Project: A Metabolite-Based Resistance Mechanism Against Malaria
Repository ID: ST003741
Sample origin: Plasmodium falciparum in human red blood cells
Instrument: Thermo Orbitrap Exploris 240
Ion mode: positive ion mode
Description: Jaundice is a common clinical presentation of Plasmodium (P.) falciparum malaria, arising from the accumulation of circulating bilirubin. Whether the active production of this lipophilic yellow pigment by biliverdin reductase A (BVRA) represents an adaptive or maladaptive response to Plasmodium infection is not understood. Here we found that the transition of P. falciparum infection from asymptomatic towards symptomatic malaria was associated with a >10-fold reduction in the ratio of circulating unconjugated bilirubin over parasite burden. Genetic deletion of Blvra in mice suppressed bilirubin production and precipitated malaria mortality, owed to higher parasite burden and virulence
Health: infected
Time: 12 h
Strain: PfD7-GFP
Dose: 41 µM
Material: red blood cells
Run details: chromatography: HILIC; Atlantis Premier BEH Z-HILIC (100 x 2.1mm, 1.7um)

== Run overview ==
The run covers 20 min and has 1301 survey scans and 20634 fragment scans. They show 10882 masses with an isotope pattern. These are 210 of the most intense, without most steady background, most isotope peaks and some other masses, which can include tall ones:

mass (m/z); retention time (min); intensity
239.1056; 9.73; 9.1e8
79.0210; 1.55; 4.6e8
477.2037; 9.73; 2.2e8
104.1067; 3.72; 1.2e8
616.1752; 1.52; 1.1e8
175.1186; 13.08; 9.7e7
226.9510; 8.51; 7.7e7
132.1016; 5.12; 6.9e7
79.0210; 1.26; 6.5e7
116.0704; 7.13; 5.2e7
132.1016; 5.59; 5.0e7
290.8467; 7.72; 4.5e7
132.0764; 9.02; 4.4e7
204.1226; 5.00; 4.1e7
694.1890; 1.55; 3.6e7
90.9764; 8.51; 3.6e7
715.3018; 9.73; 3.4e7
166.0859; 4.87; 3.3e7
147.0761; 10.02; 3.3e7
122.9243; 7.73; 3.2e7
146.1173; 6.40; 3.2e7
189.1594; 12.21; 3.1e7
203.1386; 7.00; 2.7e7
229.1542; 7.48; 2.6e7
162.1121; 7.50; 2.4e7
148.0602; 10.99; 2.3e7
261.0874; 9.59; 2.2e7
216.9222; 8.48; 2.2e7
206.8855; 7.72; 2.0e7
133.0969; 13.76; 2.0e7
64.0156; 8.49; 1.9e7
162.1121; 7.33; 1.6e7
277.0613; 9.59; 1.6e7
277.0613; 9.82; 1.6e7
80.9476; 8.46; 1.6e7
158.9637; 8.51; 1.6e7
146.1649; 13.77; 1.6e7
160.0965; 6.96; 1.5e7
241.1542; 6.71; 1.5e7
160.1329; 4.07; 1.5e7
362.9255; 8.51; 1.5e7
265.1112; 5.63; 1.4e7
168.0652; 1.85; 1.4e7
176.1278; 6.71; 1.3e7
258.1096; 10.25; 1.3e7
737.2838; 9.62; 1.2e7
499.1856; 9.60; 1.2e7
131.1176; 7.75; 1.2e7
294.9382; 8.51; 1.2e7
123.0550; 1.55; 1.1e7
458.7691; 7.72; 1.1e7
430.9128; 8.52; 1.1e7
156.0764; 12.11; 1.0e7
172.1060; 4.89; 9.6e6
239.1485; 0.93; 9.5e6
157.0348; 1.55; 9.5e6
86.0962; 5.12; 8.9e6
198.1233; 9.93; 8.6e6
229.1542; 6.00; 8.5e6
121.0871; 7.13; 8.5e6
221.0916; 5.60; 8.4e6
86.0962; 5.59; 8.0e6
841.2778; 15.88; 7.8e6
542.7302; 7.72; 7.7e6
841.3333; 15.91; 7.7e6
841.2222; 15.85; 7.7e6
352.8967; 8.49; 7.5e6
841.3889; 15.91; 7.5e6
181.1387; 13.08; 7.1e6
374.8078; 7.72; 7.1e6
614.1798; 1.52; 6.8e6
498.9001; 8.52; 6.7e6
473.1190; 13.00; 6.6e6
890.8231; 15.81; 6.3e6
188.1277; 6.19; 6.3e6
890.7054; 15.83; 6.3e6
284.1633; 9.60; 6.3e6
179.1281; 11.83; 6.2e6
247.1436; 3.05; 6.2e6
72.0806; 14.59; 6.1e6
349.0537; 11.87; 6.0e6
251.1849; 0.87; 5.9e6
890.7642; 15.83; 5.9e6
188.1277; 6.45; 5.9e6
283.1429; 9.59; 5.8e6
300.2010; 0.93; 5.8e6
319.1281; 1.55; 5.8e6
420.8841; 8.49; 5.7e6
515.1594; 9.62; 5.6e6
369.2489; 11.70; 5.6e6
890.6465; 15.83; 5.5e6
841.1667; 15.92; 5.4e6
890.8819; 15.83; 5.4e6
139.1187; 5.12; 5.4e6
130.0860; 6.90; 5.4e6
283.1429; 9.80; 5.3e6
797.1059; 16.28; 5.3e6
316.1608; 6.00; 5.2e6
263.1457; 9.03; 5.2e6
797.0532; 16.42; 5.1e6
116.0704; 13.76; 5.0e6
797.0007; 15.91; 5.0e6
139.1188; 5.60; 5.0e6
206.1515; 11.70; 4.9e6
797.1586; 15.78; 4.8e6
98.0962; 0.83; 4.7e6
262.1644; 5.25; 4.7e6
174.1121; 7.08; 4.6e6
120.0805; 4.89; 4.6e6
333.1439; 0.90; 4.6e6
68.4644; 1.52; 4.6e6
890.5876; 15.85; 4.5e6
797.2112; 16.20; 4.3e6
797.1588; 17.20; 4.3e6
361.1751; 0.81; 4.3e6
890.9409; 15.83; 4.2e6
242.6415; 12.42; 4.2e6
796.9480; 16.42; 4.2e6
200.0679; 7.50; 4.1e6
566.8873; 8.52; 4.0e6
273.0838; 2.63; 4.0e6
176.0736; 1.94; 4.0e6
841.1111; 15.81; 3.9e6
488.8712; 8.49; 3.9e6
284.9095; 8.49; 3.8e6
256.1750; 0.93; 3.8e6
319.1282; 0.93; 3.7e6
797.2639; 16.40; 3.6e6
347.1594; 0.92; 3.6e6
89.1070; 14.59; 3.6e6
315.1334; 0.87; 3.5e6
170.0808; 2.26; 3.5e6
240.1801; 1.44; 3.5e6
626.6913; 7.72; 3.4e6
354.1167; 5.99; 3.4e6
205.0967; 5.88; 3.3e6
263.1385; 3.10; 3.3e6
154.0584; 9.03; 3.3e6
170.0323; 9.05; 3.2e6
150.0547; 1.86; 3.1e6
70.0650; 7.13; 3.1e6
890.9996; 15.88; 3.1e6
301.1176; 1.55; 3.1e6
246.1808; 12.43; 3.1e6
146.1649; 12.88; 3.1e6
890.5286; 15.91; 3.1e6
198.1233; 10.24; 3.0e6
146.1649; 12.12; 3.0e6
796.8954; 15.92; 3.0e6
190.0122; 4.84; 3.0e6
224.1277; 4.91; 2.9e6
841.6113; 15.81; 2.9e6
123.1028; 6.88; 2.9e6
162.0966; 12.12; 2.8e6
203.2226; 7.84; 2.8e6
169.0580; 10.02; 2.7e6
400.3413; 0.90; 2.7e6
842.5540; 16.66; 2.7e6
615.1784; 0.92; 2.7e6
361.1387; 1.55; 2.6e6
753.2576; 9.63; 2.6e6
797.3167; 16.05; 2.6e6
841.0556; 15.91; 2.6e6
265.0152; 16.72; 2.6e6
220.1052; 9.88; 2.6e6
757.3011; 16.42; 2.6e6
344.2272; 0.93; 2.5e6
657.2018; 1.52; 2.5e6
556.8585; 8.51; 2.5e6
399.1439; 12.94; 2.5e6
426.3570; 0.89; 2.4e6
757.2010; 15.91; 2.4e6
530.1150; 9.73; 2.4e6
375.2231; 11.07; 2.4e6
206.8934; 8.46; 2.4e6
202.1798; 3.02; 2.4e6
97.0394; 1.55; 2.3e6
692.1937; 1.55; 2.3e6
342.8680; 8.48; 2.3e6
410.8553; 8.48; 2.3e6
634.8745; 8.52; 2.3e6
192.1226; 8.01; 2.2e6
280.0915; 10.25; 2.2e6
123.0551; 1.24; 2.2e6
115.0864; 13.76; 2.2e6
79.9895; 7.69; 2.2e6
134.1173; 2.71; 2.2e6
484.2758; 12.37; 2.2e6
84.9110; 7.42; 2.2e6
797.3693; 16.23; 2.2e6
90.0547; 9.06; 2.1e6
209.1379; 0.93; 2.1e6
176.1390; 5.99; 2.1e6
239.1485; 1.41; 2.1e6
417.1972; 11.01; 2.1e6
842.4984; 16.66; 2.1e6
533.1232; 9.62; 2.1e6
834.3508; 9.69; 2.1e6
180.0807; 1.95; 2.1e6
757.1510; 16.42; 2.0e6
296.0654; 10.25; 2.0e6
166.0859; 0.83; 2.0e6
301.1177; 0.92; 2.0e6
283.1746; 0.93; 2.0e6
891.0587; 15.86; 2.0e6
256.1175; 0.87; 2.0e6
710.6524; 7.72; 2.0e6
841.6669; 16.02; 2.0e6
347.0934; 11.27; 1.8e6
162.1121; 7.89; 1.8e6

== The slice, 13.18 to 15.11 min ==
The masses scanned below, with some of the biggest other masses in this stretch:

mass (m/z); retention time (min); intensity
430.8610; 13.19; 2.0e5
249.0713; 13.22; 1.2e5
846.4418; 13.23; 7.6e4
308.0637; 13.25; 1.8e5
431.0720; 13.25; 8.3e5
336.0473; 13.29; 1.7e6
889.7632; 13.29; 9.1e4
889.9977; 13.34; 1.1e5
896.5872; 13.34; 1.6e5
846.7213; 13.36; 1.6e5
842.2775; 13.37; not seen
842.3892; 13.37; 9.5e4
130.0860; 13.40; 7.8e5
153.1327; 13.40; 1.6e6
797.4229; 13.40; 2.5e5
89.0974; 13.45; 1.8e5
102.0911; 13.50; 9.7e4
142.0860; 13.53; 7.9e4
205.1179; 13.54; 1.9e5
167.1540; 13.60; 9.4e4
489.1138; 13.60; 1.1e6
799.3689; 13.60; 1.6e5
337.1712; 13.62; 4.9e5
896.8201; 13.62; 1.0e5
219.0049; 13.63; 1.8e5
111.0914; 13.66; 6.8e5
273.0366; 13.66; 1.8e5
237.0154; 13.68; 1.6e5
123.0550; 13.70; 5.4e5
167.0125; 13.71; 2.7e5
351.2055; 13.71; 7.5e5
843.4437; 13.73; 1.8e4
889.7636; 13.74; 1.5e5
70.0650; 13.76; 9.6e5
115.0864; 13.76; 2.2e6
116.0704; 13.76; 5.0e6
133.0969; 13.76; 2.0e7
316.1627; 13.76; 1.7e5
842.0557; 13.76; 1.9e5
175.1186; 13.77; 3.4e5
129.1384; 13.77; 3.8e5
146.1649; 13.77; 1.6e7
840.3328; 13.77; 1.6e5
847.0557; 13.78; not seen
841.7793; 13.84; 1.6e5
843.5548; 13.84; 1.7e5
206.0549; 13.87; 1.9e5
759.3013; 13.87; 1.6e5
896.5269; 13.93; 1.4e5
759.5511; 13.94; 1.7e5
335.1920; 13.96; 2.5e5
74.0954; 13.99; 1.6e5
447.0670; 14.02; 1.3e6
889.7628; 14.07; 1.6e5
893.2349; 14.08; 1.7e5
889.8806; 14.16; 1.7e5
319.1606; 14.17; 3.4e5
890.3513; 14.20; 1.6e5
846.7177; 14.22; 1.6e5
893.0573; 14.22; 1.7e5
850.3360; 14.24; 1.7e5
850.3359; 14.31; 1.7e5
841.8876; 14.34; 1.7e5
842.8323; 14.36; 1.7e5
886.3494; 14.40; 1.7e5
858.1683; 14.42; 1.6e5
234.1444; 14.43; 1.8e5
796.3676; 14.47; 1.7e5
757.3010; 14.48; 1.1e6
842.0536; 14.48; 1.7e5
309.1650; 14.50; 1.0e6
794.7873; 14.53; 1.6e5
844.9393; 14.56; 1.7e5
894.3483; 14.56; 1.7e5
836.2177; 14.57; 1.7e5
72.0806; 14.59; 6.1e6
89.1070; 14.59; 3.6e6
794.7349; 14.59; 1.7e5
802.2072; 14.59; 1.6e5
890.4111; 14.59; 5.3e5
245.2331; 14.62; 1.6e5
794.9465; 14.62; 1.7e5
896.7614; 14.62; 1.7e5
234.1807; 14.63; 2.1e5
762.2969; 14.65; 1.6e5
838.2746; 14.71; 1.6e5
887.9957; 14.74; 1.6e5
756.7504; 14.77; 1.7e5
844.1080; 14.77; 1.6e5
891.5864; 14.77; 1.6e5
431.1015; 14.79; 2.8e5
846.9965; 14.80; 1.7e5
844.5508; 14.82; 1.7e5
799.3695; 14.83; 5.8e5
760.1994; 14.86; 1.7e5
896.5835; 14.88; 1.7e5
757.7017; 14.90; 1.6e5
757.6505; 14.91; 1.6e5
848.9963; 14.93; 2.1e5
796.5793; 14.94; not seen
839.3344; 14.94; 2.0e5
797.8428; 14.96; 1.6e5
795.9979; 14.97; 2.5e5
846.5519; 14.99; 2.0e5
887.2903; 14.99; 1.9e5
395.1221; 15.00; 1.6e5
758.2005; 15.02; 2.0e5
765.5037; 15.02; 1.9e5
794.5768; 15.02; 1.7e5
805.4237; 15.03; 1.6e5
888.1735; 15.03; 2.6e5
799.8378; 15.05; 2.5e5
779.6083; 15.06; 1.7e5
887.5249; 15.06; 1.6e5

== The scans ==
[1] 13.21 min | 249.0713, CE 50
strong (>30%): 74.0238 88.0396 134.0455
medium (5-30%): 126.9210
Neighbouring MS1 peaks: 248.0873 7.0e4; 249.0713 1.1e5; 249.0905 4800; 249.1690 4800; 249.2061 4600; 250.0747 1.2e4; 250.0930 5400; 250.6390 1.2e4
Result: Ion formula C8H13N2O7+; adduct and structure open. Class: Carboxylic acids and derivatives.
Assigned peaks:
  m/z 134.0455 C4H8NO4+ (loss of C4H5NO3)
  m/z 88.0396 C3H6NO2+ (loss of C5H7NO5)
  m/z 74.0238 C2H4NO2+ (loss of C6H9NO5)
Candidates for C8H12N2O7 [M+H]+, with the chance of each:
  Aspartyl-Aspartate, NC(CC(=O)O)C(=O)NC(CC(=O)O)C(=O)O, p=0.11
  2-((S)-3-Amino-3-carboxypropanamido)succinic acid, NC(CC(=O)NC(CC(=O)O)C(=O)O)C(=O)O, p=0.04
  not listed, p=0.85

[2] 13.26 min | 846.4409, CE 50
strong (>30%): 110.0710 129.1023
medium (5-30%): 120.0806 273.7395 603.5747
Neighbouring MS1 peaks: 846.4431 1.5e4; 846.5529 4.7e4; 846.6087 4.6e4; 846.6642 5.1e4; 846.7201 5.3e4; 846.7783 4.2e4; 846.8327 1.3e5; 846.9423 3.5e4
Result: Small ions: 129.1023 C6H13N2O+, 120.0806 C8H10N+, 110.0710 C5H8N3+. Often a marker: 120.0806 (phenylalanine immonium), 110.0710 (histidine immonium); isomers are possible. The spectrum may be mixed.

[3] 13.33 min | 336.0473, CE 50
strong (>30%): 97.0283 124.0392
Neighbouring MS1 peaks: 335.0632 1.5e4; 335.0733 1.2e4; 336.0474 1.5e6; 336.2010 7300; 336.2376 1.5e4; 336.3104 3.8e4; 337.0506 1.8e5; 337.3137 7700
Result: [M+H]+ of C11H14NO9P: nicotinate mononucleotide, O=C([O-])c1ccc[n+](C2OC(COP(=O)(O)O)C(O)C2O)c1. Class: Pyrimidine nucleotides.
Assigned peaks:
  m/z 124.0392 C6H6NO2+
  m/z 97.0283 C5H5O2+
Candidates for C11H14NO9P [M+H]+, with the chance of each:
  nicotinate mononucleotide, O=C([O-])c1ccc[n+](C2OC(COP(=O)(O)O)C(O)C2O)c1, p=0.95
  not listed, p=0.05

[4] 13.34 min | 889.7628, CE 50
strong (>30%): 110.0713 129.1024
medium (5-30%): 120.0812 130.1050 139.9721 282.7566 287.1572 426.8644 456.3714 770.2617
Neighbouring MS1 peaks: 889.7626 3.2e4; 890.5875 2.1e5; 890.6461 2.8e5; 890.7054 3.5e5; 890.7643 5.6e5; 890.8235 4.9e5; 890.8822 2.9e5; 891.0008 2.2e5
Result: Small ions: 129.1024 C6H13N2O+, 110.0713 C5H8N3+. Often a marker: 110.0713 (histidine immonium); isomers are possible. The spectrum may be mixed.

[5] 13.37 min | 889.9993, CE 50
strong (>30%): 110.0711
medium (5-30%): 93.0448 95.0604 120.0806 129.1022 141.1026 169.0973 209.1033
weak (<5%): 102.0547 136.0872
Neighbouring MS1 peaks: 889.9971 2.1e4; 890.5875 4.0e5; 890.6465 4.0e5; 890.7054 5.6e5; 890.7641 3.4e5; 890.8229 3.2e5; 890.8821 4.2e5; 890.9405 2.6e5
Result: Small ions: 169.0973 C8H13N2O2+, 141.1026 C7H13N2O+, 129.1022 C6H13N2O+, 120.0806 C8H10N+, 110.0711 C5H8N3+, 95.0604 C5H7N2+, 93.0448 C5H5N2+. Often a marker: 120.0806 (phenylalanine immonium), 110.0711 (histidine immonium); isomers are possible. The spectrum may be mixed.

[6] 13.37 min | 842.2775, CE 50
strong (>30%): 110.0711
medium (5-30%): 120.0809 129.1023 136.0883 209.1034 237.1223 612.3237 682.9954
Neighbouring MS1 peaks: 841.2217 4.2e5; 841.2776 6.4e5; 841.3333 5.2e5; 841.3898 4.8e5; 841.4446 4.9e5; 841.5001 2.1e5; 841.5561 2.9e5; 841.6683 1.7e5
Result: Small ions: 129.1023 C6H13N2O+, 120.0809 C8H10N+, 110.0711 C5H8N3+. Often a marker: 120.0809 (phenylalanine immonium), 110.0711 (histidine immonium); isomers are possible.

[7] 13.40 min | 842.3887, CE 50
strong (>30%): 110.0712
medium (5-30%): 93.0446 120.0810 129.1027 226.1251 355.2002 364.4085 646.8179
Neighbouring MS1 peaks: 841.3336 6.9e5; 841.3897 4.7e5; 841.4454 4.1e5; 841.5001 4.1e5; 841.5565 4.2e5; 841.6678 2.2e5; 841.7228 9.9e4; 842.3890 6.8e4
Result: Small ions: 120.0810 C8H10N+, 110.0712 C5H8N3+, 93.0446 C5H5N2+. Often a marker: 120.0810 (phenylalanine immonium), 110.0712 (histidine immonium); isomers are possible. The spectrum may be mixed.

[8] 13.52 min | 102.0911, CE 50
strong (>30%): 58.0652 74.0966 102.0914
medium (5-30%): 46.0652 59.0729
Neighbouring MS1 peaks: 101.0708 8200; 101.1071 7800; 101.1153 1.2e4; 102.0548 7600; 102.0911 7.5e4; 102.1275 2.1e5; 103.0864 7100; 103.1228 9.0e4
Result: Ion formula C5H12NO+; adduct and structure open.
Assigned peaks:
  m/z 102.0914 C5H12NO+ precursor
  m/z 74.0966 C4H12N+ (loss of CO)
  m/z 58.0652 C3H8N+ (loss of C2H4O)
  m/z 46.0652 C2H8N+ (loss of C3H4O)

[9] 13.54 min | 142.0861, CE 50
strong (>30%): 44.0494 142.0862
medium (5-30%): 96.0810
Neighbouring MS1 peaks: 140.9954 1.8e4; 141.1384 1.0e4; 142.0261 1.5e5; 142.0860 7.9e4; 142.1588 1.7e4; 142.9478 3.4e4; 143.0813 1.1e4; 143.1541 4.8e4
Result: C7H12NO2+; most likely C7H11NO2 as [M+H]+. No structure assigned.
Assigned peaks:
  m/z 142.0862 C7H12NO2+ precursor
  m/z 96.0810 C6H10N+ (loss of CH2O2)
  m/z 44.0494 C2H6N+ (loss of C5H6O2)
Candidates for C7H11NO2 [M+H]+, with the chance of each:
  Arecaidine, CN1CCC=C(C(=O)O)C1, p=0.11
  1-methyl-3,6-dihydro-2H-pyridine-6-carboxylic acid, CN1CCC=CC1C(=O)O, p=0.07
  not listed, p=0.82

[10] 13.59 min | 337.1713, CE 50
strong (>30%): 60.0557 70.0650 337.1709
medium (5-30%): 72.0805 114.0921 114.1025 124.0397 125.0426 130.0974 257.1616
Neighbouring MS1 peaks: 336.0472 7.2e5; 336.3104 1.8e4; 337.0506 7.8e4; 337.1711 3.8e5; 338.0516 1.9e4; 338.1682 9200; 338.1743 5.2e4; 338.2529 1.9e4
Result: C12H25N4O7+; most likely C12H24N4O7 as [M+H]+. No structure assigned.
Assigned peaks:
  m/z 337.1709 C12H25N4O7+ precursor
  m/z 130.0974 C5H12N3O+
  m/z 124.0397 C6H6NO2+
  m/z 114.1025 C5H12N3+
  m/z 114.0921 C6H12NO+
  m/z 72.0805 C4H10N+
  m/z 70.0650 C4H8N+
Candidates for C12H24N4O7 [M+H]+, with the chance of each:
  NC(N)=NCCCC(NCC(=O)C(O)C(O)C(O)CO)C(=O)O, p=0.04
  N2-Fructopyranosylarginine, N=C(N)NCCCC(NCC1(O)OCC(O)C(O)C1O)C(=O)O, p=0.04
  NC(N)=NCCCC(N)C(=O)OCC1OC(O)C(O)C(O)C1O, p=0.04
  not listed, p=0.88

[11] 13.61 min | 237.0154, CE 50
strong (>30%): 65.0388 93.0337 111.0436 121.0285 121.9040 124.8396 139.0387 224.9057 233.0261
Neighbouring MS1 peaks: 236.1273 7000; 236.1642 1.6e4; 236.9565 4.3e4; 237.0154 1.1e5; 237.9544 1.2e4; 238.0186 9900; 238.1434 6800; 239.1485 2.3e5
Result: Ion formula C7H10O7P+; adduct and structure open.
Assigned peaks:
  m/z 139.0387 C7H7O3+ (loss of H3PO4)
  m/z 121.0285 C7H5O2+
  m/z 111.0436 C6H7O2+ (loss of CH3O5P)
  m/z 93.0337 C6H5O+ (loss of CH5O6P)
  m/z 65.0388 C5H5+ (loss of C2H5O7P)
Candidates, with the chance of each:
  shikimate-3-phosphate, O=C(O)C1=CC(OP(=O)(O)O)C(O)C(O)C1 as [M+H-H2O]+, p=0.24
  O=C1C=C(COP(=O)(O)O)C(O)C2OC12 as [M+H]+ (in silico), p=0.05
  not listed, p=0.71

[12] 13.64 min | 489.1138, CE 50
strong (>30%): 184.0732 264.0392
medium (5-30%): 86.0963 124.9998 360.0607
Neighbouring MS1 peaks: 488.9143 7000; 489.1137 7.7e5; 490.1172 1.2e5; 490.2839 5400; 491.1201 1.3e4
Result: Citicoline, C14H27N4O11P2, [M]+, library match (level 2). SMILES C[N+](C)(C)CCOP(=O)(O)OP(=O)(O)OCC1OC(n2ccc(N)nc2=O)C(O)C1O No standard was run, so an isomer is possible.
Assigned peaks:
  m/z 360.0607 C10H20NO9P2+ (loss of C4H7N3O2)
  m/z 184.0732 C5H15NO4P+ phosphocholine head group
  m/z 124.9998 C2H6O4P+
  m/z 86.0963 C5H12N+

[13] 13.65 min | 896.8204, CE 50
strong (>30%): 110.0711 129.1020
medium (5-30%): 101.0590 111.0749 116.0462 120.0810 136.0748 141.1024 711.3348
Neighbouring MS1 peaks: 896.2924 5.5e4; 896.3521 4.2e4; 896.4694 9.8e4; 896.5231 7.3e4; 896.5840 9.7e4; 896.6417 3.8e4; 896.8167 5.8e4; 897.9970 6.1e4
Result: Small ions: 141.1024 C7H13N2O+, 129.1020 C6H13N2O+, 120.0810 C8H10N+, 110.0711 C5H8N3+. Often a marker: 120.0810 (phenylalanine immonium), 110.0711 (histidine immonium); isomers are possible. The spectrum may be mixed.

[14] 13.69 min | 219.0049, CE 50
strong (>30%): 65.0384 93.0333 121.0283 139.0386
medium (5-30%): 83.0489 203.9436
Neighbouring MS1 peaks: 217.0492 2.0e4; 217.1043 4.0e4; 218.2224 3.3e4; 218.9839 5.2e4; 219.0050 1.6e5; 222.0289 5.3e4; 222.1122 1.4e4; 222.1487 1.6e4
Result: Ion formula C7H8O6P+; adduct and structure open.
Assigned peaks:
  m/z 139.0386 C7H7O3+ (loss of HPO3)
  m/z 121.0283 C7H5O2+ (loss of H3PO4)
  m/z 93.0333 C6H5O+ (loss of CH3O5P)
  m/z 83.0489 C5H7O+ (loss of C2HO5P)
  m/z 65.0384 C5H5+ (loss of C2H3O6P)

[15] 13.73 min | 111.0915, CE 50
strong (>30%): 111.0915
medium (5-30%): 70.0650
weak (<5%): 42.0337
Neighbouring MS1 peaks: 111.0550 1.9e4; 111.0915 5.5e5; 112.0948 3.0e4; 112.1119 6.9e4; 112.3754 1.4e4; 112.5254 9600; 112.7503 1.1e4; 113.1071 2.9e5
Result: Ion formula C6H11N2+; adduct and structure open. This scan alone may not settle the call.
Assigned peaks:
  m/z 111.0915 C6H11N2+ precursor
  m/z 70.0650 C4H8N+ (loss of C2H3N)
  m/z 42.0337 C2H4N+ (loss of C4H7N)

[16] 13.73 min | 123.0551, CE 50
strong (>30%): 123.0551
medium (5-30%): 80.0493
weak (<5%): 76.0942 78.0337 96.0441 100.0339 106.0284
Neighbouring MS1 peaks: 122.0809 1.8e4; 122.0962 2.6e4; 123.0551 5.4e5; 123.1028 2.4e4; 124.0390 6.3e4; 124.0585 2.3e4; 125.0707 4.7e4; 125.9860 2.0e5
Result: [M+H]+ of C6H6N2O, probably Nicotinamide, NC(=O)c1cccnc1.
Assigned peaks:
  m/z 123.0551 C6H7N2O+ precursor
  m/z 106.0284 C6H4NO+ (loss of NH3)
  m/z 96.0441 C5H6NO+ (loss of HCN)
  m/z 80.0493 C5H6N+ (loss of HNCO)
  m/z 78.0337 C5H4N+ (loss of CH3NO)
Candidates for C6H6N2O [M+H]+, with the chance of each:
  Nicotinamide, NC(=O)c1cccnc1, p=0.70
  not listed, p=0.30

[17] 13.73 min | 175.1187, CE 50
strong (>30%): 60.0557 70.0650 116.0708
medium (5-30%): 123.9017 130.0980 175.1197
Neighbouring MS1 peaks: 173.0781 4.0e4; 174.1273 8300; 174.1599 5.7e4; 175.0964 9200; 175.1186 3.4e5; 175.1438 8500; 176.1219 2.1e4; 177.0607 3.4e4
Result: Tentatively Arginine, NC(N)=NCCCC(N)C(=O)O (C6H14N4O2, [M+H]+).
Assigned peaks:
  m/z 175.1197 C6H15N4O2+ precursor
  m/z 130.0980 C5H12N3O+ (loss of CH3NO)
  m/z 116.0708 C5H10NO2+ (loss of CH5N3)
  m/z 70.0650 C4H8N+ (loss of C2H7N3O2)
Candidates for C6H14N4O2 [M+H]+, with the chance of each:
  Arginine, NC(N)=NCCCC(N)C(=O)O, p=0.68
  not listed, p=0.32

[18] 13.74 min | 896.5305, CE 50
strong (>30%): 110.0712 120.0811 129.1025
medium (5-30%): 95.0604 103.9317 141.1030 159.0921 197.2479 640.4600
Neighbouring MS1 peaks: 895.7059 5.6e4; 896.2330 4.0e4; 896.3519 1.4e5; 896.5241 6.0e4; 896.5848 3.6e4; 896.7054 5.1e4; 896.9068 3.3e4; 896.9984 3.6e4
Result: Small ions: 129.1025 C6H13N2O+, 120.0811 C8H10N+, 110.0712 C5H8N3+, 95.0604 C5H7N2+. Often a marker: 120.0811 (phenylalanine immonium), 110.0712 (histidine immonium); isomers are possible. The spectrum may be mixed.

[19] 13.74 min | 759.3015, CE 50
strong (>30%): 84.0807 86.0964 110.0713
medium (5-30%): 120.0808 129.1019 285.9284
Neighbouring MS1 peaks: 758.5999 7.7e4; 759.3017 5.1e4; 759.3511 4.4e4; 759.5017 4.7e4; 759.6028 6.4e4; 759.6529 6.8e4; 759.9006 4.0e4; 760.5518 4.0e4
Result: Small ions: 129.1019 C6H13N2O+, 120.0808 C8H10N+, 110.0713 C5H8N3+, 86.0964 C5H12N+, 84.0807 C5H10N+. Often a marker: 120.0808 (phenylalanine immonium), 110.0713 (histidine immonium), 86.0964 (leucine or isoleucine immonium); isomers are possible. The spectrum may be mixed.

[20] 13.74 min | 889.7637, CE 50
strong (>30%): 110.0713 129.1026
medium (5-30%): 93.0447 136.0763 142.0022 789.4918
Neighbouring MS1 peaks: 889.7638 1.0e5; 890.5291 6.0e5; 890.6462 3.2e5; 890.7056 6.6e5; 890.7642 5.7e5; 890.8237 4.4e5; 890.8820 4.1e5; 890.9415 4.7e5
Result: Small ions: 129.1026 C6H13N2O+, 110.0713 C5H8N3+, 93.0447 C5H5N2+. Often a marker: 110.0713 (histidine immonium); isomers are possible. The spectrum may be mixed.

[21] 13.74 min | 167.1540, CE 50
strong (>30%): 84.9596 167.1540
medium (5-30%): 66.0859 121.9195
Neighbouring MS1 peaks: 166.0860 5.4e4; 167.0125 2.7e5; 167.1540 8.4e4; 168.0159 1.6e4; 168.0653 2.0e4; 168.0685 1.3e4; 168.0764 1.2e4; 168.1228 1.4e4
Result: Best ion formula, uncertain: C10H19N2+. Some main peaks are unassigned, so the spectrum may be mixed. The spectrum may be mixed.

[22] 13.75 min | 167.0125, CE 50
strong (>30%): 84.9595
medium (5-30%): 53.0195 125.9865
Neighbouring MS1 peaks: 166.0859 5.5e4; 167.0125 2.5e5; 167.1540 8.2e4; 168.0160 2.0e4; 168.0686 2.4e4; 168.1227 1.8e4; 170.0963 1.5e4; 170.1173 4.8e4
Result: Likely calcium adduct ion: CaC5H7N2O2+. This scan alone may not settle the call.

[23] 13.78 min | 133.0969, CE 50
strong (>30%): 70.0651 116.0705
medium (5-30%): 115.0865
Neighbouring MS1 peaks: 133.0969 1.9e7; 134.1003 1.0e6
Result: [M+H]+ of C5H12N2O2, probably Ornithine, NCCCC(N)C(=O)O.
Assigned peaks:
  m/z 116.0705 C5H10NO2+ (loss of NH3)
  m/z 115.0865 C5H11N2O+ (loss of H2O)
  m/z 70.0651 C4H8N+ (loss of CH5NO2)
Candidates for C5H12N2O2 [M+H]+, with the chance of each:
  Ornithine, NCCCC(N)C(=O)O, p=0.83
  not listed, p=0.17

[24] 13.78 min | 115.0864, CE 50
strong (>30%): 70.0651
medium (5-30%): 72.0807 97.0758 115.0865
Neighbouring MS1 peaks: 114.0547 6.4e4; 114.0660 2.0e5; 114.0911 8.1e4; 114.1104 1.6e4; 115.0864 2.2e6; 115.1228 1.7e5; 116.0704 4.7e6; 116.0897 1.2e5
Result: Elutes with scan 23, and together they fit one molecule, C5H12N2O2, as [M+H]+ there and [M+H-H2O]+ here. That would make the ion C5H11N2O+.
Assigned peaks:
  m/z 115.0865 C5H11N2O+ precursor
  m/z 97.0758 C5H9N2+ (loss of H2O)
  m/z 72.0807 C4H10N+ (loss of HNCO)
  m/z 70.0651 C4H8N+ (loss of CH3NO)

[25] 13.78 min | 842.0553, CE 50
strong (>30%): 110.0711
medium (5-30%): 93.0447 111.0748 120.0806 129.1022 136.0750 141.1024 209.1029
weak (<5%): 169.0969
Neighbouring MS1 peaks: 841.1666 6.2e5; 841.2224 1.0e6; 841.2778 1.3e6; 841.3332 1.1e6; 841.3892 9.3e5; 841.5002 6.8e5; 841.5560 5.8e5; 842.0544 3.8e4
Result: Small ions: 141.1024 C7H13N2O+, 129.1022 C6H13N2O+, 120.0806 C8H10N+, 110.0711 C5H8N3+, 93.0447 C5H5N2+. Often a marker: 120.0806 (phenylalanine immonium), 110.0711 (histidine immonium); isomers are possible. The spectrum may be mixed.

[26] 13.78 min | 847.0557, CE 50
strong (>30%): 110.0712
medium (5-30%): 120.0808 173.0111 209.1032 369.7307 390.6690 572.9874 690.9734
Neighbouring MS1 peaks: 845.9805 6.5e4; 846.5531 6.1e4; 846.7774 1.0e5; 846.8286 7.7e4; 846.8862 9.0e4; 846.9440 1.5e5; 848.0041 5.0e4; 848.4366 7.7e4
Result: Small ions: 120.0808 C8H10N+, 110.0712 C5H8N3+. Often a marker: 120.0808 (phenylalanine immonium), 110.0712 (histidine immonium); isomers are possible.

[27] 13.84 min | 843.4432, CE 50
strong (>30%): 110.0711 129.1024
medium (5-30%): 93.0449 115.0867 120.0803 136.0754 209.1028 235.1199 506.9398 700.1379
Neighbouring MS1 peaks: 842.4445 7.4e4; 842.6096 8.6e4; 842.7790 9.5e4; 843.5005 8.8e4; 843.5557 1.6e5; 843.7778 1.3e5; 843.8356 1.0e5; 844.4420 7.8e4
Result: Small ions: 136.0754 C8H10NO+, 129.1024 C6H13N2O+, 120.0803 C8H10N+, 115.0867 C5H11N2O+, 110.0711 C5H8N3+, 93.0449 C5H5N2+. Often a marker: 120.0803 (phenylalanine immonium), 110.0711 (histidine immonium); isomers are possible.

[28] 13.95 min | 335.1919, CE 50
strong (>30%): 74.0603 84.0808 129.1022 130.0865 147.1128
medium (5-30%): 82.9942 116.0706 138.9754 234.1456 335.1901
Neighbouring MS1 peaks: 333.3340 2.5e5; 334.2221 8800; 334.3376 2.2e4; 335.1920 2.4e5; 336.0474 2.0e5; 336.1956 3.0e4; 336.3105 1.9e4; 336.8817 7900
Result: C13H27N4O6+; most likely C13H26N4O6 as [M+H]+. No structure assigned.
Assigned peaks:
  m/z 335.1901 C13H27N4O6+ precursor
  m/z 147.1128 C6H15N2O2+ (loss of C7H12N2O4)
  m/z 130.0865 C6H12NO2+
  m/z 129.1022 C6H13N2O+
  m/z 116.0706 C5H10NO2+
  m/z 84.0808 C5H10N+
  m/z 74.0603 C3H8NO+
Candidates for C13H26N4O6 [M+H]+, with the chance of each:
  Thr-Ser-Lys, CC(O)C(N)C(=O)NC(CO)C(=O)NC(CCCCN)C(=O)O, p=0.46
  not listed, p=0.54

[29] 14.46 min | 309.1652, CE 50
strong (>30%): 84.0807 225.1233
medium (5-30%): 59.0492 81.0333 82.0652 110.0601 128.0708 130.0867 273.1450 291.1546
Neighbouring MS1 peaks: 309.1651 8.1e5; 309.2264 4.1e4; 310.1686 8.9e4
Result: Level 3: C12H24N2O7 | [M+H]+ | fructosyl-lysine or isomer | NC(CCCCNCC(=O)C(O)C(O)C(O)CO)C(=O)O.
Assigned peaks:
  m/z 291.1546 C12H23N2O6+ (loss of H2O)
  m/z 273.1450 C12H21N2O5+ (loss of 2 H2O)
  m/z 225.1233 C11H17N2O3+
  m/z 130.0867 C6H12NO2+ (loss of C6H13NO5)
  m/z 128.0708 C6H10NO2+ (loss of C6H15NO5)
  m/z 110.0601 C6H8NO+
  m/z 84.0807 C5H10N+
  m/z 82.0652 C5H8N+
  m/z 81.0333 C5H5O+

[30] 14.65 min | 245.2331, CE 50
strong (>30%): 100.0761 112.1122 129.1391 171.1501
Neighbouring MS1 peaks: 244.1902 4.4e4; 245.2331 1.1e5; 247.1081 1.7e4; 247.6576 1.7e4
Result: [M+H]+ of C12H28N4O: N1-acetylspermine, CC(=O)NCCCNCCCCNCCCN.
Assigned peaks:
  m/z 129.1391 C7H17N2+ (loss of C5H12N2O)
  m/z 112.1122 C7H14N+ (loss of C5H15N3O)
  m/z 100.0761 C5H10NO+ (loss of C7H19N3)
Candidates for C12H28N4O [M+H]+, with the chance of each:
  N1-acetylspermine, CC(=O)NCCCNCCCCNCCCN, p=0.93
  not listed, p=0.07

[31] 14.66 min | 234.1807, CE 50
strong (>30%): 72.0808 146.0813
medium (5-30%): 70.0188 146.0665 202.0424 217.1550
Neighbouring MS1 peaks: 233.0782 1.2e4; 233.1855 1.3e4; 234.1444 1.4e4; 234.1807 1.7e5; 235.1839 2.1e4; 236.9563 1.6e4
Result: C10H24N3O3+; most likely C10H23N3O3 as [M+H]+. No structure assigned.
Assigned peaks:
  m/z 217.1550 C10H21N2O3+ (loss of NH3)
  m/z 146.0813 C6H12NO3+ (loss of C4H12N2)
  m/z 72.0808 C4H10N+ (loss of C6H14N2O3)
Candidates for C10H23N3O3 [M+H]+, with the chance of each:
  NCCCCNCCCNC(=O)C(O)CO (in silico), p=0.17
  NCCCNCCCCNC(=O)C(O)CO (in silico), p=0.05
  not listed, p=0.78

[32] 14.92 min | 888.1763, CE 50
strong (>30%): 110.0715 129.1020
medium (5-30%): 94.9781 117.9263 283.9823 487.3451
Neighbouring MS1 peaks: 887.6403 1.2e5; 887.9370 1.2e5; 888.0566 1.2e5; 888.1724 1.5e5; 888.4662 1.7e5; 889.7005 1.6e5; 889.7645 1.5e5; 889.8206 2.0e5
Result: Small ions: 129.1020 C6H13N2O+, 110.0715 C5H8N3+. Often a marker: 110.0715 (histidine immonium); isomers are possible. The spectrum may be mixed.

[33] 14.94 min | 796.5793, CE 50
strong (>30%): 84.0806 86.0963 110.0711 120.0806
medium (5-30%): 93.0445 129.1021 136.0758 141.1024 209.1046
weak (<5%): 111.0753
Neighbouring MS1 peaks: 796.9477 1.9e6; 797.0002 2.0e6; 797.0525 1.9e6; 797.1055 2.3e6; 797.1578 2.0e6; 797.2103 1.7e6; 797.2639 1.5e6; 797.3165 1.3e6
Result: Small ions: 141.1024 C7H13N2O+, 136.0758 C8H10NO+, 129.1021 C6H13N2O+, 120.0806 C8H10N+, 110.0711 C5H8N3+, 93.0445 C5H5N2+, 86.0963 C5H12N+, 84.0806 C5H10N+. Often a marker: 120.0806 (phenylalanine immonium), 110.0711 (histidine immonium), 86.0963 (leucine or isoleucine immonium); isomers are possible.

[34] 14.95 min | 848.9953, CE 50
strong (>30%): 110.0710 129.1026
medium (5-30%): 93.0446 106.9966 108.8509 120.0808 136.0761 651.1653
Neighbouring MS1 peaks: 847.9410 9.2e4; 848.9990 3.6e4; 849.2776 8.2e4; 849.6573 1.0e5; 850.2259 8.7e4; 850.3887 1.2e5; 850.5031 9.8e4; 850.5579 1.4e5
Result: Small ions: 120.0808 C8H10N+, 110.0710 C5H8N3+, 93.0446 C5H5N2+. Often a marker: 120.0808 (phenylalanine immonium), 110.0710 (histidine immonium); isomers are possible. The spectrum may be mixed.

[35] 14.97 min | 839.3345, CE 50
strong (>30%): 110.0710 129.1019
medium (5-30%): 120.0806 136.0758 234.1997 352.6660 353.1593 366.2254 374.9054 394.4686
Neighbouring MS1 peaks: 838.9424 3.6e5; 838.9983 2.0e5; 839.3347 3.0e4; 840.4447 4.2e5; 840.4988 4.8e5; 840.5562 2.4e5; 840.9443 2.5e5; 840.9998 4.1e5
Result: Small ions: 136.0758 C8H10NO+, 129.1019 C6H13N2O+, 120.0806 C8H10N+, 110.0710 C5H8N3+. Often a marker: 136.0758 (tyrosine immonium), 120.0806 (phenylalanine immonium), 110.0710 (histidine immonium); isomers are possible. The spectrum may be mixed.

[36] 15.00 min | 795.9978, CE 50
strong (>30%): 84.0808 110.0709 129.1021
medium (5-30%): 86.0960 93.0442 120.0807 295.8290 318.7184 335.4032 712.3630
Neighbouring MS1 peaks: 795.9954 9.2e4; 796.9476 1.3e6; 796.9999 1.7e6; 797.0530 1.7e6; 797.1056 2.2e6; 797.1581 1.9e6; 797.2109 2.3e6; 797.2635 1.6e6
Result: Small ions: 129.1021 C6H13N2O+, 120.0807 C8H10N+, 110.0709 C5H8N3+, 93.0442 C5H5N2+, 86.0960 C5H12N+, 84.0808 C5H10N+. Often a marker: 120.0807 (phenylalanine immonium), 110.0709 (histidine immonium), 86.0960 (leucine or isoleucine immonium); isomers are possible. The spectrum may be mixed.

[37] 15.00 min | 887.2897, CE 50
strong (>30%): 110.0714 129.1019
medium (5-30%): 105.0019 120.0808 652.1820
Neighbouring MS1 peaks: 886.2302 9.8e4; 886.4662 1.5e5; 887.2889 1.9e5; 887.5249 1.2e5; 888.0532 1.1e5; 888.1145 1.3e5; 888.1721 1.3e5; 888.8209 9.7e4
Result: Small ions: 129.1019 C6H13N2O+, 120.0808 C8H10N+, 110.0714 C5H8N3+. Often a marker: 120.0808 (phenylalanine immonium), 110.0714 (histidine immonium); isomers are possible. The spectrum may be mixed.

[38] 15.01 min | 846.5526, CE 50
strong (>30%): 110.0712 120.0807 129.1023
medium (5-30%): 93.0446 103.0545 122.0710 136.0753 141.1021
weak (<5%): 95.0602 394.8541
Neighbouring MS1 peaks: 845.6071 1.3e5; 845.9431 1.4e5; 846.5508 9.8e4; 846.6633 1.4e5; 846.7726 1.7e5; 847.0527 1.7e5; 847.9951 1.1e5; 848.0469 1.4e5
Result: Small ions: 141.1021 C7H13N2O+, 136.0753 C8H10NO+, 129.1023 C6H13N2O+, 122.0710 C6H8N3+, 120.0807 C8H10N+, 110.0712 C5H8N3+, 103.0545 C8H7+, 93.0446 C5H5N2+. Often a marker: 120.0807 (phenylalanine immonium), 110.0712 (histidine immonium); isomers are possible. The spectrum may be mixed.

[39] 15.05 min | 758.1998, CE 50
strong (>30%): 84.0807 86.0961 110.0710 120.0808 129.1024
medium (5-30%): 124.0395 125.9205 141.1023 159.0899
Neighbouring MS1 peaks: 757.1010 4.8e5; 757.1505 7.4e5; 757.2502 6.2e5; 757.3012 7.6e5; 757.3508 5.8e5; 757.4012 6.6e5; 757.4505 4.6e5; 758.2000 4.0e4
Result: Small ions: 141.1023 C7H13N2O+, 129.1024 C6H13N2O+, 124.0395 C6H6NO2+, 120.0808 C8H10N+, 110.0710 C5H8N3+, 86.0961 C5H12N+, 84.0807 C5H10N+. Often a marker: 120.0808 (phenylalanine immonium), 110.0710 (histidine immonium), 86.0961 (leucine or isoleucine immonium); isomers are possible. The spectrum may be mixed.

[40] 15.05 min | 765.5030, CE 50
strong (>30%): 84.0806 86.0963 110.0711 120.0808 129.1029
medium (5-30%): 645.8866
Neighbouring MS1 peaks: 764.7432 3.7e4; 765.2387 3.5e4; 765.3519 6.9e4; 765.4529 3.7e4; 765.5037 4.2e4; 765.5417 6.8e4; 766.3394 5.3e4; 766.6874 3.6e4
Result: Small ions: 120.0808 C8H10N+, 110.0711 C5H8N3+, 86.0963 C5H12N+, 84.0806 C5H10N+. Often a marker: 120.0808 (phenylalanine immonium), 110.0711 (histidine immonium), 86.0963 (leucine or isoleucine immonium); isomers are possible. The spectrum may be mixed.

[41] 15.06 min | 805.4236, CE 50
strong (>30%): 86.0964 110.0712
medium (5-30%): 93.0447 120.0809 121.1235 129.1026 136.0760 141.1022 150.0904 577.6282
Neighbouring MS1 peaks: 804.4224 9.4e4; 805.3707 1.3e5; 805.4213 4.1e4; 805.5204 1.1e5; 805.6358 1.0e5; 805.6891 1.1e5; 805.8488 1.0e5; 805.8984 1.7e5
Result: Small ions: 141.1022 C7H13N2O+, 120.0809 C8H10N+, 110.0712 C5H8N3+, 93.0447 C5H5N2+, 86.0964 C5H12N+. Often a marker: 120.0809 (phenylalanine immonium), 110.0712 (histidine immonium), 86.0964 (leucine or isoleucine immonium); isomers are possible. The spectrum may be mixed.

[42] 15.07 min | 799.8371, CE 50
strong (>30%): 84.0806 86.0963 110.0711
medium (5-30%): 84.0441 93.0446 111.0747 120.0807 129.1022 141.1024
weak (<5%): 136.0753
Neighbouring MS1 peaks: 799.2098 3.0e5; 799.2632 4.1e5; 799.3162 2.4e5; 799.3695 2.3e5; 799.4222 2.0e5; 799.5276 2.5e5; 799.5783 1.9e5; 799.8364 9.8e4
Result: Small ions: 141.1024 C7H13N2O+, 129.1022 C6H13N2O+, 120.0807 C8H10N+, 110.0711 C5H8N3+, 93.0446 C5H5N2+, 86.0963 C5H12N+, 84.0806 C5H10N+, 84.0441 C4H6NO+. Often a marker: 120.0807 (phenylalanine immonium), 110.0711 (histidine immonium), 86.0963 (leucine or isoleucine immonium); isomers are possible. The spectrum may be mixed.

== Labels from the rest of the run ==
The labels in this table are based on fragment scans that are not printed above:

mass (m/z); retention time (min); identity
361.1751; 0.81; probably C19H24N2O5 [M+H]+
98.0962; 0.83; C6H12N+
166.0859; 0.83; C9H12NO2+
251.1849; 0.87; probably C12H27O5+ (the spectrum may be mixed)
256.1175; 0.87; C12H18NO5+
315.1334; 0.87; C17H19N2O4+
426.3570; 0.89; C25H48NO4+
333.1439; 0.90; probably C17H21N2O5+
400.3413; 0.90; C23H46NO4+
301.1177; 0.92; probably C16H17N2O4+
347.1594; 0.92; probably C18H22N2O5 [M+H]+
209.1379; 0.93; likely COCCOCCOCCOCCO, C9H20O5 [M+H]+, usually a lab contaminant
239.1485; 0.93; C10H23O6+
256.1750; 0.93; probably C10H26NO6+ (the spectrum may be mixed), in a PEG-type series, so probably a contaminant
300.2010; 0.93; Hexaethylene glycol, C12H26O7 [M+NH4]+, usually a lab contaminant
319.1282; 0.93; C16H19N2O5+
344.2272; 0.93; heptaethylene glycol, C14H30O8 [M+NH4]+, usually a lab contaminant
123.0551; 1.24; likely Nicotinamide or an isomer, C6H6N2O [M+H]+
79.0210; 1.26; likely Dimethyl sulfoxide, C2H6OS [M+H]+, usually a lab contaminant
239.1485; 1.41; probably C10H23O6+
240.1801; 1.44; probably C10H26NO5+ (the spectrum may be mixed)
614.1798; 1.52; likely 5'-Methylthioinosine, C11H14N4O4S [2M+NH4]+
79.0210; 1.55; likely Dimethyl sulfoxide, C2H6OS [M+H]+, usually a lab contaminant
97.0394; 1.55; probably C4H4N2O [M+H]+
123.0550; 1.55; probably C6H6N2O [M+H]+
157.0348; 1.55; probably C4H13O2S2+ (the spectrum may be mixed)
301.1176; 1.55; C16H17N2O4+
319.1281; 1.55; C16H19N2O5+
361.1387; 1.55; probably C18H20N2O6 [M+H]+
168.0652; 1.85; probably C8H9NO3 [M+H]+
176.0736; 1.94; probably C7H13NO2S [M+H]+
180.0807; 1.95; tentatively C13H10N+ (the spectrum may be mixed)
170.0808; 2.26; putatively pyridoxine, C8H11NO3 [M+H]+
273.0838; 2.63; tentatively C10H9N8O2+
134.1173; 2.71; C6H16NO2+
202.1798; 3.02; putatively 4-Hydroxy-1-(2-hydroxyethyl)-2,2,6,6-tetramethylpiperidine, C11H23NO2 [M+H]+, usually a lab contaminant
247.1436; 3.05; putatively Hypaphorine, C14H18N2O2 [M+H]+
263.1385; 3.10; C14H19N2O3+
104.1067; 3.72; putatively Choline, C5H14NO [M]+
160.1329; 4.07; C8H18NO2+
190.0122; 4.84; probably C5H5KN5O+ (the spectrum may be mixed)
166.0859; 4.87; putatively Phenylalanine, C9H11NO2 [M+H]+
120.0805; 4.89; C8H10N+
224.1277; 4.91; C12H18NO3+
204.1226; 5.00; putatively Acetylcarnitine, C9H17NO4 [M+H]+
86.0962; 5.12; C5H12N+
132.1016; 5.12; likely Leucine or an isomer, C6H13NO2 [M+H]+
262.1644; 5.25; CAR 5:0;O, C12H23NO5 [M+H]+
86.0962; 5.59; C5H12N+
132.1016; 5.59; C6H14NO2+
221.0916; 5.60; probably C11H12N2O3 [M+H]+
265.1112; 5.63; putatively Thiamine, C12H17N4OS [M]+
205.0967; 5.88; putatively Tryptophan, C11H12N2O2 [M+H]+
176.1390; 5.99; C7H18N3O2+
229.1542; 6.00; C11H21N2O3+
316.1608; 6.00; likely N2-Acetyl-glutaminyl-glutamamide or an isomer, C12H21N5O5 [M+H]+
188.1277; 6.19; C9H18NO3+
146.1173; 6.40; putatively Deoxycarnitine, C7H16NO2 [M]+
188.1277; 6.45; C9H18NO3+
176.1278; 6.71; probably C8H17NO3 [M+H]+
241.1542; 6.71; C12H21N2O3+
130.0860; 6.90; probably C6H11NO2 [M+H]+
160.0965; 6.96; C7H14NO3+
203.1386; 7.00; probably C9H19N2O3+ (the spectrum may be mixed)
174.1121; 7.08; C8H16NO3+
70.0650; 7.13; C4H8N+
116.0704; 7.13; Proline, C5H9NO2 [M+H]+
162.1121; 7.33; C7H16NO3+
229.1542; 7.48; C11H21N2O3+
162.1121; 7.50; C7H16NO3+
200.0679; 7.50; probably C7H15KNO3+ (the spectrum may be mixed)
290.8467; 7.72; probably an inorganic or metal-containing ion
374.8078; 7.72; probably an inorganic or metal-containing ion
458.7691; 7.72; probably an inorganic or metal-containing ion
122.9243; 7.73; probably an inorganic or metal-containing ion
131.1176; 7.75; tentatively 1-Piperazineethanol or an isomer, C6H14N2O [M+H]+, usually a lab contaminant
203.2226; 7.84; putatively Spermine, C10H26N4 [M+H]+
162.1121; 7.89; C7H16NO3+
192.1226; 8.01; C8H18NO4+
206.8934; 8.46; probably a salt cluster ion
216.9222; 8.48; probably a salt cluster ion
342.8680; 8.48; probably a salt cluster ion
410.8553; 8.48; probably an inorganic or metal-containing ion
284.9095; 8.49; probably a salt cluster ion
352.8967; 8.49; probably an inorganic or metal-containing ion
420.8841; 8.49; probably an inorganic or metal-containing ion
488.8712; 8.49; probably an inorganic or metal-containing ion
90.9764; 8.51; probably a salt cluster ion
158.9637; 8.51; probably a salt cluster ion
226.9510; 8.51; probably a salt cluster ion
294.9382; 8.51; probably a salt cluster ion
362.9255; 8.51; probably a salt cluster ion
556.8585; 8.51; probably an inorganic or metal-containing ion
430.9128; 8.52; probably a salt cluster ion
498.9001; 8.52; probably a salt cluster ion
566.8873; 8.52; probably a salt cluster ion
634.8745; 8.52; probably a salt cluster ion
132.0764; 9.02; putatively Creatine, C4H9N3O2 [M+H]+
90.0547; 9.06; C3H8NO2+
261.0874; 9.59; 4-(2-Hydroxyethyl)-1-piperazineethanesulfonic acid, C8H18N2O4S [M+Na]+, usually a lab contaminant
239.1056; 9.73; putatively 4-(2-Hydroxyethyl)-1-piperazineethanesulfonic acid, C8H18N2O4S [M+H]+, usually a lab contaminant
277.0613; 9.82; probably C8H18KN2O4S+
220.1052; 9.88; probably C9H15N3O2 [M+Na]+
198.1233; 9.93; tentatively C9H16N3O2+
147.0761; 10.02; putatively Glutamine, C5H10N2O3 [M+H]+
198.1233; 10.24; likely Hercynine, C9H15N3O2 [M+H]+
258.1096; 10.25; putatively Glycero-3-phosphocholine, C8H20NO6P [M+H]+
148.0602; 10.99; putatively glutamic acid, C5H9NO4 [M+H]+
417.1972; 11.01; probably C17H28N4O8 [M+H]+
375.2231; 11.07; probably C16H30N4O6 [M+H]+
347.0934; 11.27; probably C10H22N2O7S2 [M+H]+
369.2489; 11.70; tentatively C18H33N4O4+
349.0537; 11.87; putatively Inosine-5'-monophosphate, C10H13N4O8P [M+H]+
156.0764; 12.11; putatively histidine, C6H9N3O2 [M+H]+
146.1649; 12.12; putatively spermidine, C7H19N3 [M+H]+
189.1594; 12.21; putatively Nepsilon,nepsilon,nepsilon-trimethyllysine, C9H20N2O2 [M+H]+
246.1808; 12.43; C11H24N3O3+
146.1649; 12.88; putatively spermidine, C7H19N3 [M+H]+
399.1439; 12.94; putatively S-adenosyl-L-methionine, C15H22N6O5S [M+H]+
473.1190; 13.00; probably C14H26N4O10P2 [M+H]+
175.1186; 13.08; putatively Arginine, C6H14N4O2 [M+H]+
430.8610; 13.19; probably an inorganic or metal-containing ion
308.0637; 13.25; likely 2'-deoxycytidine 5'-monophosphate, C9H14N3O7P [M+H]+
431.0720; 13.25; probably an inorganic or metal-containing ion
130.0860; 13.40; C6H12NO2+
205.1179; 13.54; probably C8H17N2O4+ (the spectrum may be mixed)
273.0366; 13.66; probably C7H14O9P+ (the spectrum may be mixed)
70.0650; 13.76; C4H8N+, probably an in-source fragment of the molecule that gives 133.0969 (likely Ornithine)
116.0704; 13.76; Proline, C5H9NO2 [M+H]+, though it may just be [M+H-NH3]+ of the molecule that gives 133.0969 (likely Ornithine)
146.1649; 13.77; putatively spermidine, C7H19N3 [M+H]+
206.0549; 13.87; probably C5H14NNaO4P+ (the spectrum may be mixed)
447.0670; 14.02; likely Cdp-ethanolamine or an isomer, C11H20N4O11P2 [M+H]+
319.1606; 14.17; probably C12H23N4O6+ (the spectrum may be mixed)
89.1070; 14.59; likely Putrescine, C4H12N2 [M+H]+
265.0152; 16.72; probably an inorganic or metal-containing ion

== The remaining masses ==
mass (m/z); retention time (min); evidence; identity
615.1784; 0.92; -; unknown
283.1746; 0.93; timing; probably [M+H]+ of the molecule that gives 300.2010 (Hexaethylene glycol), usually a lab contaminant
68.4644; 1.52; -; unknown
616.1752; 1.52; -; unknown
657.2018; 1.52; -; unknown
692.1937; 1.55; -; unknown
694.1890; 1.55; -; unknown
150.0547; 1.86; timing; probably [M+H-H2O]+ of the molecule that gives 168.0652 (C8H9NO3)
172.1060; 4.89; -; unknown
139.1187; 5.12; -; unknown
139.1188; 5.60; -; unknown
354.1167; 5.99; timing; probably [M+K]+ of the molecule that gives 316.1608 (likely N2-Acetyl-glutaminyl-glutamamide or an isomer)
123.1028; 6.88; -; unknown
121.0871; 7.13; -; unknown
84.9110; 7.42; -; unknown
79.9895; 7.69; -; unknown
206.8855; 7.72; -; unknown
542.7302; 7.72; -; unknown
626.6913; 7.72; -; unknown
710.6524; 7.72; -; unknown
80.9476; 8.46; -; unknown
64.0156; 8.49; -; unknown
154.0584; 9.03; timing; probably [M+Na]+ of the molecule that gives 132.0764 (putatively Creatine)
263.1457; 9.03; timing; probably [2M+H]+ of the molecule that gives 132.0764 (putatively Creatine)
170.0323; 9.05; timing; probably [M+K]+ of the molecule that gives 132.0764 (putatively Creatine)
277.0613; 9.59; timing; probably [M+K]+ of the molecule that gives 261.0874 (C8H18N2O4S), usually a lab contaminant
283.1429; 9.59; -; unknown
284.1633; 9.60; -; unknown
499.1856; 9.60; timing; probably [2M+Na]+ of the molecule that gives 261.0874 (C8H18N2O4S), usually a lab contaminant
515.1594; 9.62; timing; probably [2M+K]+ of the molecule that gives 261.0874 (C8H18N2O4S), usually a lab contaminant
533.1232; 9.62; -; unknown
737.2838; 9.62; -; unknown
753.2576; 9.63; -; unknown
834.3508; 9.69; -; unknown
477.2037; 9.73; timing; probably [2M+H]+ of the molecule that gives 239.1056 (C8H18N2O4S), usually a lab contaminant
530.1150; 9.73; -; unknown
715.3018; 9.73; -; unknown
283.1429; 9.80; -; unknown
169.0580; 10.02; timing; probably [M+Na]+ of the molecule that gives 147.0761 (putatively Glutamine)
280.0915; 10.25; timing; probably [M+Na]+ of the molecule that gives 258.1096 (putatively Glycero-3-phosphocholine)
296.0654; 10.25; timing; probably [M+K]+ of the molecule that gives 258.1096 (putatively Glycero-3-phosphocholine)
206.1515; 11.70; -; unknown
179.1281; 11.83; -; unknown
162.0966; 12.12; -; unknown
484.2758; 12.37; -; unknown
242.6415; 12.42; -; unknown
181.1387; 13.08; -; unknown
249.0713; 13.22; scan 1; C8H13N2O7+
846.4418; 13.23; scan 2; unknown
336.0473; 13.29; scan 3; nicotinate mononucleotide, C11H14NO9P [M+H]+
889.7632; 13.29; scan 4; unknown
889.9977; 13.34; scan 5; unknown
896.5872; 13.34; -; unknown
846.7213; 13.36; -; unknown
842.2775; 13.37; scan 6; unknown
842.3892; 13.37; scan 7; unknown
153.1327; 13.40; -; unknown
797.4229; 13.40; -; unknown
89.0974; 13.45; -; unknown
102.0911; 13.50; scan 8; C5H12NO+
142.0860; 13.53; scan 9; probably C7H11NO2 [M+H]+
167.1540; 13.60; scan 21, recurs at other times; tentatively C10H19N2+ (the spectrum may be mixed) (perhaps background, or a peak's tail)
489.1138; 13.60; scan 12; putatively Citicoline, C14H27N4O11P2 [M]+
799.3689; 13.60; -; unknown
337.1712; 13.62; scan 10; probably C12H24N4O7 [M+H]+
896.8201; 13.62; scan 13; unknown
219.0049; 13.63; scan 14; C7H8O6P+
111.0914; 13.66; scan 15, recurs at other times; probably C6H11N2+ (perhaps background, or a peak's tail)
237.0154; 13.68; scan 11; C7H10O7P+
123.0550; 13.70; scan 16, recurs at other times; likely Nicotinamide, C6H6N2O [M+H]+ (perhaps background, or a peak's tail)
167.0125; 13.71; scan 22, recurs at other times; probably a calcium adduct ion (perhaps background, or a peak's tail)
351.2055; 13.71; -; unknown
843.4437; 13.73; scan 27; unknown
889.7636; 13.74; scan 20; unknown
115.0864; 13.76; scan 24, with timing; probably [M+H-H2O]+ of the molecule that gives 133.0969 (likely Ornithine)
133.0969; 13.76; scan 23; likely Ornithine, C5H12N2O2 [M+H]+
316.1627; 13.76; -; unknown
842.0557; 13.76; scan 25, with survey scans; probably an isotope peak of 841.7230
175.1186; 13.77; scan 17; tentatively Arginine, C6H14N4O2 [M+H]+
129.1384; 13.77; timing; probably [M+H-NH3]+ of the molecule that gives 146.1649 (putatively spermidine)
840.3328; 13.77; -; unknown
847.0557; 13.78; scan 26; unknown
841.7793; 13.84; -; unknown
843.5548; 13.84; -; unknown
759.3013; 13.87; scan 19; unknown
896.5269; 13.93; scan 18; unknown
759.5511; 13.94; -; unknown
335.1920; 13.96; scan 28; probably C13H26N4O6 [M+H]+
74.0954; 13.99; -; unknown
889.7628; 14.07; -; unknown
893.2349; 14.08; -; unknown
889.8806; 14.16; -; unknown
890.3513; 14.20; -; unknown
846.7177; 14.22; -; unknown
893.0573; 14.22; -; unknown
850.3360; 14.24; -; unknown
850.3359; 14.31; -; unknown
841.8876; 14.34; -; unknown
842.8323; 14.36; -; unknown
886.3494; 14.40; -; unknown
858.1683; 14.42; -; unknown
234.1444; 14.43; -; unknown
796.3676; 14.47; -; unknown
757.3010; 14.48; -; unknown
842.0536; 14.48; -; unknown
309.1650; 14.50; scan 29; tentatively fructosyl-lysine or an isomer, C12H24N2O7 [M+H]+
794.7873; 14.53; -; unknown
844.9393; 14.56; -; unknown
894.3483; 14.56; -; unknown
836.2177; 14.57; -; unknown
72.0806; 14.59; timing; probably [M+H-NH3]+ of the molecule that gives 89.1070 (likely Putrescine)
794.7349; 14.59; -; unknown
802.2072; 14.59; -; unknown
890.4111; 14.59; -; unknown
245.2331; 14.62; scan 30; N1-acetylspermine, C12H28N4O [M+H]+
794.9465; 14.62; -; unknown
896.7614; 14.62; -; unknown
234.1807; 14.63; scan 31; probably C10H23N3O3 [M+H]+
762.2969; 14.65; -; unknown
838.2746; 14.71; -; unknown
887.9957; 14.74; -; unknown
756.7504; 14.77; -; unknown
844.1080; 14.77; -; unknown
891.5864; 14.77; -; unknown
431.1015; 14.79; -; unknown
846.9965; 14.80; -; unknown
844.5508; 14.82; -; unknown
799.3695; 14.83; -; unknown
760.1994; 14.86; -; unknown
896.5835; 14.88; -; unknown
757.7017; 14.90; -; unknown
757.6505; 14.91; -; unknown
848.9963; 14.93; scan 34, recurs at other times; unknown (perhaps background, or a peak's tail)
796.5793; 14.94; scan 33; unknown
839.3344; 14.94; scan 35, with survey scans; probably an isotope peak of 838.8298
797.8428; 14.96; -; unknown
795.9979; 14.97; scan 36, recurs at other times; unknown (perhaps background, or a peak's tail)
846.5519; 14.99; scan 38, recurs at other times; unknown (perhaps background, or a peak's tail)
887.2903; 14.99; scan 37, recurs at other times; unknown (perhaps background, or a peak's tail)
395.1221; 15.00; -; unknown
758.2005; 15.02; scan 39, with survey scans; probably an isotope peak of 757.7017
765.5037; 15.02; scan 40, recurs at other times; unknown (perhaps background, or a peak's tail)
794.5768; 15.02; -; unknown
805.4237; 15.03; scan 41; unknown
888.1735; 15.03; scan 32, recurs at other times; unknown (perhaps background, or a peak's tail)
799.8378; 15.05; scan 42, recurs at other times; unknown (perhaps background, or a peak's tail)
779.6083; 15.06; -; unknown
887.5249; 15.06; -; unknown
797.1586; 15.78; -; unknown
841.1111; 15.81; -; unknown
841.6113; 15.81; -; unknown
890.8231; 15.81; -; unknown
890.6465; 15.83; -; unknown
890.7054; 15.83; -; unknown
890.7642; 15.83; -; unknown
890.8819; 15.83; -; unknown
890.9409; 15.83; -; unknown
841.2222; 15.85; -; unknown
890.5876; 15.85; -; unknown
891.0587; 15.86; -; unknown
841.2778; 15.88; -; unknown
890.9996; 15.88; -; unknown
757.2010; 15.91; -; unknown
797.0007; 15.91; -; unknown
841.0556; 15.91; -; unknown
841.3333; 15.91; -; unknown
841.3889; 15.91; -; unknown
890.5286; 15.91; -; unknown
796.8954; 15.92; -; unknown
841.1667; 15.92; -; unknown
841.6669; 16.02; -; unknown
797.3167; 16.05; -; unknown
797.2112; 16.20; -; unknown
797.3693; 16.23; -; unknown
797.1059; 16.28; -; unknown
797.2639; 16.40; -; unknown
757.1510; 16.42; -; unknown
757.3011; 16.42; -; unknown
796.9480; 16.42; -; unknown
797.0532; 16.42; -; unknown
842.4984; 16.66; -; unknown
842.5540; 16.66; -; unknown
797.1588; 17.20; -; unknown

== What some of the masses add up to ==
- At 0.93 min, 2 masses probably come from one molecule, Hexaethylene glycol (C12H26O7), usually a lab contaminant: 300.2010 [M+NH4]+ and 283.1746 [M+H]+.
- At 1.85 min, 2 masses probably come from one molecule, C8H9NO3: 168.0652 [M+H]+ and 150.0547 [M+H-H2O]+.
- At 6.00 min, 2 masses probably come from one molecule, likely N2-Acetyl-glutaminyl-glutamamide or an isomer (C12H21N5O5): 316.1608 [M+H]+ and 354.1167 [M+K]+.
- At 9.02 min, 4 masses probably come from one molecule, putatively Creatine (C4H9N3O2): 132.0764 [M+H]+, 154.0584 [M+Na]+, 170.0323 [M+K]+ and 263.1457 [2M+H]+.
- At 9.59 min, 4 masses probably come from one molecule, 4-(2-Hydroxyethyl)-1-piperazineethanesulfonic acid (C8H18N2O4S), usually a lab contaminant: 261.0874 [M+Na]+, 277.0613 [M+K]+, 499.1856 [2M+Na]+ and 515.1594 [2M+K]+.
- At 9.73 min, 2 masses probably come from one molecule, putatively 4-(2-Hydroxyethyl)-1-piperazineethanesulfonic acid (C8H18N2O4S), usually a lab contaminant: 239.1056 [M+H]+ and 477.2037 [2M+H]+.
- At 10.02 min, 2 masses probably come from one molecule, putatively Glutamine (C5H10N2O3): 147.0761 [M+H]+ and 169.0580 [M+Na]+.
- At 10.25 min, 3 masses probably come from one molecule, putatively Glycero-3-phosphocholine (C8H20NO6P): 258.1096 [M+H]+, 280.0915 [M+Na]+ and 296.0654 [M+K]+.
- At 13.76 min, 3 masses probably come from one molecule, likely Ornithine (C5H12N2O2): 133.0969 [M+H]+, 115.0864 [M+H-H2O]+ and 70.0650 fragment.
- At 13.77 min, 2 masses probably come from one molecule, putatively spermidine (C7H19N3): 146.1649 [M+H]+ and 129.1384 [M+H-NH3]+.
- At 14.59 min, 2 masses probably come from one molecule, likely Putrescine (C4H12N2): 89.1070 [M+H]+ and 72.0806 [M+H-NH3]+.